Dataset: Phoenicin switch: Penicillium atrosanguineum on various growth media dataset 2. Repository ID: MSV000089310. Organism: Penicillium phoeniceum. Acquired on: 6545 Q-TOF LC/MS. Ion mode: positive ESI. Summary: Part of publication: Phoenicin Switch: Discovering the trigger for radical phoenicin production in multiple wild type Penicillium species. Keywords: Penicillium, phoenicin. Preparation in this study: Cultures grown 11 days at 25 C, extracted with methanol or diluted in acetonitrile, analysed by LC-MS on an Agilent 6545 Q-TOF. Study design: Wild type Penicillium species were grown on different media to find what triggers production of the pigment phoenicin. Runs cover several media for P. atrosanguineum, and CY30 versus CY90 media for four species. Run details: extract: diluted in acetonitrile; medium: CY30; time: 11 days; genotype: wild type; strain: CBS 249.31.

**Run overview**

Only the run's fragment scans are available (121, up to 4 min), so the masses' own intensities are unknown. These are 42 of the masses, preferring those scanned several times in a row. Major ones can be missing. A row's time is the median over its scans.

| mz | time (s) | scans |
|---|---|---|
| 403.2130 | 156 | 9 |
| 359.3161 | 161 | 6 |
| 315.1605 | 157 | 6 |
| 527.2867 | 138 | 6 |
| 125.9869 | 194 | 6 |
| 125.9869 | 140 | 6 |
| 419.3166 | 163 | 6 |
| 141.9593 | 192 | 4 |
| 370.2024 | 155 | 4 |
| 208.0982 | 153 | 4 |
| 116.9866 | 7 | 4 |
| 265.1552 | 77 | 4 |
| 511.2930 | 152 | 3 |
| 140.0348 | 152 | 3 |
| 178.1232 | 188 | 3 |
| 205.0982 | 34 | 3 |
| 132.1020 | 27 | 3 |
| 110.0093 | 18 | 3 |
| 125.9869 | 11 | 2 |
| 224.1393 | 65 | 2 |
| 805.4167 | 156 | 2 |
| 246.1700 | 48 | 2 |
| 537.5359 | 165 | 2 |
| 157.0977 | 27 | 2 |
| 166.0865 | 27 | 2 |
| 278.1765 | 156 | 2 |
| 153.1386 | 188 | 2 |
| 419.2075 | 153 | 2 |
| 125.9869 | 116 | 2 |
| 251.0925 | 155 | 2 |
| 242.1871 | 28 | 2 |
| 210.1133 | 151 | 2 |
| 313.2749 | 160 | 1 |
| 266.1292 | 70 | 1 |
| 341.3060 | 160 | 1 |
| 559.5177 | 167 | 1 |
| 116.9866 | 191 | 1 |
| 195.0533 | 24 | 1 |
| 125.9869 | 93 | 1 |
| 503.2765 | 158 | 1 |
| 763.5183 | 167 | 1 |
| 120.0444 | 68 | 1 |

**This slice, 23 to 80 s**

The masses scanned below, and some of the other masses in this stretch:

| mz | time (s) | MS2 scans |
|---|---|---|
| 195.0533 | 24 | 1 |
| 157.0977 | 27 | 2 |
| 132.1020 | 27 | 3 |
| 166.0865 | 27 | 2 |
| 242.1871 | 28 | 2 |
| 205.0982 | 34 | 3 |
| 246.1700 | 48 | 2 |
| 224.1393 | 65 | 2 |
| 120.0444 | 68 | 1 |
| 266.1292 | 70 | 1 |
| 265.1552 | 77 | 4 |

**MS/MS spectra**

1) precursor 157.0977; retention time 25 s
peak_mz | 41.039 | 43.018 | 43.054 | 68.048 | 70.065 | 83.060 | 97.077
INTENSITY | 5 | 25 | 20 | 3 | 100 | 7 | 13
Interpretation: Likely formula C7H12N2O2 ([M+H]+, ion C7H13N2O2+).
Peak formulas, by exact mass: 41.039 C3H5+ | 43.018 C2H3O+ | 43.054 C3H7+ | 70.065 C4H8N+ (C3H5NO2 lost) | 83.060 C4H7N2+ (C3H6O2 lost) | 97.077 C5H9N2+ (C2H4O2 lost)
Possible structures for C7H12N2O2 [M+H]+ (probability): CC(=O)NC1CCCNC1=O, p=7% | 1-acetylpyrrolidine-2-carboxamide, CC(=O)N1CCCC1C(N)=O, p=4% | something else, p=89%

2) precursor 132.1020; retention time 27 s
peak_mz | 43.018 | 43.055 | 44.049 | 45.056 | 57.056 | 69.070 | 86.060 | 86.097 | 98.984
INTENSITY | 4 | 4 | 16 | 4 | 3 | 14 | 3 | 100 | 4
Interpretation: Likely Leucine, CC(C)CC(N)C(=O)O or a close isomer (C6H13NO2, [M+H]+).
Peak formulas, by exact mass: 44.049 C2H6N+ (C4H8O2 lost) | 69.070 C5H9+ (CH5NO2 lost) | 86.097 C5H12N+ (CH2O2 lost)
Possible structures for C6H13NO2 [M+H]+ (probability): Leucine, CC(C)CC(N)C(=O)O, p=41% | something else, p=59%

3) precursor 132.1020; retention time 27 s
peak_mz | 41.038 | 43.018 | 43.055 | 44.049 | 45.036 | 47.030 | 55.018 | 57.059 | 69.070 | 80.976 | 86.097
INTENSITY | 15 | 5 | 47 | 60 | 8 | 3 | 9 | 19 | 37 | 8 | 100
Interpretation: [M+H]+ of C6H13NO2. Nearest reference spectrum Leucine, CC(C)CC(N)C(=O)O; the fit is partial, so an isomer is as likely. The isomer Norleucine (CCCCC(N)C(=O)O) fits about as well.
Peak formulas, by exact mass: 41.038 C3H5+ (C3H9NO2 lost) | 43.055 C3H7+ (C3H7NO2 lost) | 44.049 C2H6N+ (C4H8O2 lost) | 69.070 C5H9+ (CH5NO2 lost) | 86.097 C5H12N+ (CH2O2 lost)

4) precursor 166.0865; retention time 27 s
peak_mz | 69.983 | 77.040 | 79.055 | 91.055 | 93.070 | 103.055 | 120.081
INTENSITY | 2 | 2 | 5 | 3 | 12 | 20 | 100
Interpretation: C9H11NO2, seen as [M+H]+. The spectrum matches Phenylalanine, NC(Cc1ccccc1)C(=O)O (MSI level 2).
Peak formulas, by exact mass: 77.040 C6H5+ phenyl | 79.055 C6H7+ from *c1ccccc1 | 91.055 C7H7+ benzyl/tropylium | 93.070 C7H9+ from *Cc1ccccc1 | 103.055 C8H7+ (CH5NO2 lost) | 120.081 C8H10N+ phenylalanine immonium

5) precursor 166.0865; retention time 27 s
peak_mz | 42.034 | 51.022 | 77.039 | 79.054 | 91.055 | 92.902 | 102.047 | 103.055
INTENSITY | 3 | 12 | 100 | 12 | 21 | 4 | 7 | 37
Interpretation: The ion is C9H12NO2+.
Peak formulas, by exact mass: 51.022 C4H3+ | 77.039 C6H5+ (C3H7NO2 lost) | 79.054 C6H7+ (C3H5NO2 lost) | 91.055 C7H7+ (C2H5NO2 lost) | 103.055 C8H7+ (CH5NO2 lost)

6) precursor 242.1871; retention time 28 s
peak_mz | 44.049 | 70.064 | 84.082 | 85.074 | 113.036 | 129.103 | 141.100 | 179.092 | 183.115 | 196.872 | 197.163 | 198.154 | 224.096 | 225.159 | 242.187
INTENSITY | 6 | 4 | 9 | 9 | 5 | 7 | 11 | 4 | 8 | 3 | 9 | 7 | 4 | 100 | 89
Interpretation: Likely formula C12H23N3O2 ([M+H]+, ion C12H24N3O2+).
Peak formulas, by exact mass: 44.049 C2H6N+ | 70.064 C4H8N+ | 84.082 C5H10N+ | 85.074 C4H9N2+ | 113.036 C9H5+ | 129.103 C6H13N2O+ | 197.163 C11H21N2O+ (CH3NO lost) | 225.159 C12H21N2O2+ (NH3 lost) | 242.187 precursor

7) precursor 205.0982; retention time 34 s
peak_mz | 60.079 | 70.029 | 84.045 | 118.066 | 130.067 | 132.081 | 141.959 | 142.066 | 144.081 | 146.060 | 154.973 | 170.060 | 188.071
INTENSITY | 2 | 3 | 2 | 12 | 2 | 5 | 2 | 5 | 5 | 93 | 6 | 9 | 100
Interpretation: Tryptophan, C11H12N2O2, [M+H]+, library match (level 2). SMILES NC(Cc1c[nH]c2ccccc12)C(=O)O Could also be O=C(O)CNCc1c[nH]c2ccccc12.
Peak formulas, by exact mass: 118.066 C8H8N+ (C3H5NO2 lost) | 132.081 C9H10N+ (C2H3NO2 lost) | 142.066 C10H8N+ (CH5NO2 lost) | 144.081 C10H10N+ (CH3NO2 lost) | 146.060 C9H8NO+ (C2H5NO lost) | 170.060 C11H8NO+ (H2O + NH3 lost) | 188.071 C11H10NO2+ (NH3 lost)

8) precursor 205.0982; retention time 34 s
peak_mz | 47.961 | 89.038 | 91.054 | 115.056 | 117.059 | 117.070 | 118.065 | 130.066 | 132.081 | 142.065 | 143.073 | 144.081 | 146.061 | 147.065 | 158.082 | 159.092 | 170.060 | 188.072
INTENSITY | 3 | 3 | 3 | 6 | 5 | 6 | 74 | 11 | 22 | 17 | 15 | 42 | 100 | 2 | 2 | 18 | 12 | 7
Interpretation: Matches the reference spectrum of Tryptophan. Formula C11H12N2O2, ion [M+H]+, structure NC(Cc1c[nH]c2ccccc12)C(=O)O.
Peak formulas, by exact mass: 91.054 C7H7+ | 117.070 C9H9+ (C2H4N2O2 lost) | 118.065 C8H8N+ from *c1c[nH]c2ccccc12 | 130.066 C9H8N+ indolylmethyl (quinolinium) | 132.081 C9H10N+ from *Cc1c[nH]c2ccccc12 | 142.065 C10H8N+ (CH5NO2 lost) | 144.081 C10H10N+ (CH3NO2 lost) | 146.061 C9H8NO+ (C2H5NO lost) | 159.092 C10H11N2+ tryptophan immonium | 170.060 C11H8NO+ (H2O + NH3 lost) | 188.072 C11H10NO2+ (NH3 lost)

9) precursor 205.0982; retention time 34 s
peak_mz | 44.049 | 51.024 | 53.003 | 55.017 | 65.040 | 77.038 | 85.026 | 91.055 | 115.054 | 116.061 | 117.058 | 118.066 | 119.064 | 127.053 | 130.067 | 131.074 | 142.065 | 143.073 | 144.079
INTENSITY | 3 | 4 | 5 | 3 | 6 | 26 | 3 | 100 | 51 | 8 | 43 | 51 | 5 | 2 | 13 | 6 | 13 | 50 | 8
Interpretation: Likely formula C11H12N2O2 ([M+H]+, ion C11H13N2O2+).
Peak formulas, by exact mass: 51.024 C4H3+ | 53.003 C3HO+ | 65.040 C5H5+ | 77.038 C6H5+ | 91.055 C7H7+ | 115.054 C9H7+ (C2H6N2O2 lost) | 118.066 C8H8N+ (C3H5NO2 lost) | 130.067 C9H8N+ (C2H5NO2 lost) | 142.065 C10H8N+ (CH5NO2 lost)

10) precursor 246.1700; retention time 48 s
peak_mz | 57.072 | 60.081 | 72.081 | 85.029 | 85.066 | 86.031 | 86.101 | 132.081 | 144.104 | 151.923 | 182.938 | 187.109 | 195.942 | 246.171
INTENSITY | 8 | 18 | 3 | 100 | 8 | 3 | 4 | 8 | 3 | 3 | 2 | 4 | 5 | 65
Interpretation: The ion is C12H24NO4+. Likely class: Fatty Acyls. A better scan would help confirm this.
Peak formulas, by exact mass: 57.072 C4H9+ | 60.081 C3H10N+ | 85.029 C4H5O2+ | 85.066 C5H9O+ | 132.081 C9H10N+ | 246.171 precursor

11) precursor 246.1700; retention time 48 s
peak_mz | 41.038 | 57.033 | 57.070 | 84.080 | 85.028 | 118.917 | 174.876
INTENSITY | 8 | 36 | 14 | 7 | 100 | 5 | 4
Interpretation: The ion is C12H24NO4+. Likely class: Fatty Acyls.
Peak formulas, by exact mass: 41.038 C3H5+ | 57.033 C3H5O+ | 57.070 C4H9+ | 84.080 C5H10N+ | 85.028 C4H5O2+

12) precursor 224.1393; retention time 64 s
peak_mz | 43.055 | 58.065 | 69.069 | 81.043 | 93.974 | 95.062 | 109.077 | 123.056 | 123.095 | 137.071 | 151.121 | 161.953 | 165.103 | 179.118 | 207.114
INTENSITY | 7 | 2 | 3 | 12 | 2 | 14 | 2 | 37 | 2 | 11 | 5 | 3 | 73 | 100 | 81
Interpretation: Likely formula C11H17N3O2 ([M+H]+, ion C11H18N3O2+).
Peak formulas, by exact mass: 43.055 C3H7+ | 81.043 C4H5N2+ | 95.062 C5H7N2+ | 123.056 C6H7N2O+ | 137.071 C7H9N2O+ (C4H9NO lost) | 151.121 C9H15N2+ (C2H3NO2 lost) | 165.103 C9H13N2O+ (C2H5NO lost) | 179.118 C10H15N2O+ (CH3NO lost) | 207.114 C11H15N2O2+ (NH3 lost)
Possible structures for C11H17N3O2 [M+H]+ (probability): 3-[6-(2-methylpropyl)-2-oxo-1H-pyrazin-3-yl]propanamide, CC(C)Cc1cnc(CCC(N)=O)c(=O)[nH]1, p=46% | Aspergillusine A, CC(C)Cc1cc(=O)[nH]c(CCC(N)=O)n1, p=16% | something else, p=38%

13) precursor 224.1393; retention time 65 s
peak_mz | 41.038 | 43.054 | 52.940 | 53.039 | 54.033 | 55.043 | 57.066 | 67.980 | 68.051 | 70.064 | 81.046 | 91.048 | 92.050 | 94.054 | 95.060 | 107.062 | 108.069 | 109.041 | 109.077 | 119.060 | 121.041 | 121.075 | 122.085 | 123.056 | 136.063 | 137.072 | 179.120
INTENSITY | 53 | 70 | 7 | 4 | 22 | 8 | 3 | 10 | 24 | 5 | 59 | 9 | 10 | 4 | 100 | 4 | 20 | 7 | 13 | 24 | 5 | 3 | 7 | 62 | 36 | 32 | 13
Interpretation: Likely formula C11H17N3O2 ([M+H]+, ion C11H18N3O2+). Likely class: Diazines. A better scan would help confirm this.
Peak formulas, by exact mass: 41.038 C3H5+ | 43.054 C3H7+ | 54.033 C3H4N+ | 68.051 C4H6N+ | 70.064 C4H8N+ | 81.046 C4H5N2+ | 91.048 C2H7N2O2+ | 92.050 C6H6N+ | 95.060 C5H7N2+ | 109.077 C6H9N2+ | 119.060 C7H7N2+ | 121.041 C6H5N2O+ | 123.056 C6H7N2O+ | 137.072 C7H9N2O+ (C4H9NO lost)
Possible structures for C11H17N3O2 [M+H]+ (probability): 3-[6-(2-methylpropyl)-2-oxo-1H-pyrazin-3-yl]propanamide, CC(C)Cc1cnc(CCC(N)=O)c(=O)[nH]1, p=37% | Aspergillusine A, CC(C)Cc1cc(=O)[nH]c(CCC(N)=O)n1, p=13% | something else, p=50%

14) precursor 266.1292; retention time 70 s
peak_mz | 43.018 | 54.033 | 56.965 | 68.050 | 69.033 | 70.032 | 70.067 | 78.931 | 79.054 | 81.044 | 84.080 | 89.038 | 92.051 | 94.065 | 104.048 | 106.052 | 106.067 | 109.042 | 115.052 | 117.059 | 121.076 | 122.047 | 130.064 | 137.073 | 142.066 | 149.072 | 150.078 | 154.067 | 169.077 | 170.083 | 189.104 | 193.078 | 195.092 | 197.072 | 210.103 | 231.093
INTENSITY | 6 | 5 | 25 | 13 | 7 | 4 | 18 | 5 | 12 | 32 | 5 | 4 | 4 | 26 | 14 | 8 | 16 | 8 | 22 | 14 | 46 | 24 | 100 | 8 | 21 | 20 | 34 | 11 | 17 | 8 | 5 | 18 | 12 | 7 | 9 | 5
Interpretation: Likely formula C16H15N3O ([M+H]+, ion C16H16N3O+).
Peak formulas, by exact mass: 43.018 C2H3O+ | 54.033 C3H4N+ | 68.050 C4H6N+ | 69.033 C4H5O+ | 79.054 C6H7+ | 81.044 C4H5N2+ | 84.080 C5H10N+ | 92.051 C6H6N+ | 94.065 C6H8N+ | 104.048 C7H6N+ | 106.067 C7H8N+ | 121.076 C7H9N2+ | 130.064 C9H8N+ | 142.066 C10H8N+ | 149.072 C8H9N2O+ | 169.077 C11H9N2+ (C5H7NO lost) | 189.104 C11H13N2O+ (C5H3N lost) | 195.092 C13H11N2+ (C3H5NO lost) | 197.072 C12H9N2O+ (C4H7N lost) | 231.093 C16H11N2+ (H2O + NH3 lost)

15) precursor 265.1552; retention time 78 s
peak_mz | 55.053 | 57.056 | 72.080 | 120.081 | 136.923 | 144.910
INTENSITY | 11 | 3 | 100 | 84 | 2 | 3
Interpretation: Level 2: Valylphenylalanine | C14H20N2O3 | [M+H]+ | CC(C)C(N)C(=O)NC(Cc1ccccc1)C(=O)O.
Peak formulas, by exact mass: 55.053 C4H7+ | 72.080 C4H10N+ valine immonium | 120.081 C8H10N+ phenylalanine immonium

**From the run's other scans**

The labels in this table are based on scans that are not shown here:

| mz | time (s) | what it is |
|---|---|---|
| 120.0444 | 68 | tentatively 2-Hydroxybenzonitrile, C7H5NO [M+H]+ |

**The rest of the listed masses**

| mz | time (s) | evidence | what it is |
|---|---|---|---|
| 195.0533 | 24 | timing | probably [M+K]+ of the molecule that gives 157.0977 (C7H12N2O2) |
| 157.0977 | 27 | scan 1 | probably C7H12N2O2 [M+H]+ |
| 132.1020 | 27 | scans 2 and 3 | likely Leucine or an isomer, C6H13NO2 [M+H]+ |
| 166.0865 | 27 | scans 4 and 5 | putatively Phenylalanine, C9H11NO2 [M+H]+ |
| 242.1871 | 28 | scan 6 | probably C12H23N3O2 [M+H]+ |
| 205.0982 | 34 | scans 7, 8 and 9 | putatively Tryptophan or an isomer, C11H12N2O2 [M+H]+ |
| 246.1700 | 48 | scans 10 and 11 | probably C12H24NO4+ |
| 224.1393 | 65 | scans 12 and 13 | probably C11H17N3O2 [M+H]+ |
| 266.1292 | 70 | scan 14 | probably C16H15N3O [M+H]+ |
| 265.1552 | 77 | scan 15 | putatively Valylphenylalanine, C14H20N2O3 [M+H]+ |

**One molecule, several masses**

- At 27 s, 2 masses probably come from one molecule, C7H12N2O2: 157.0977 [M+H]+ and 195.0533 [M+K]+.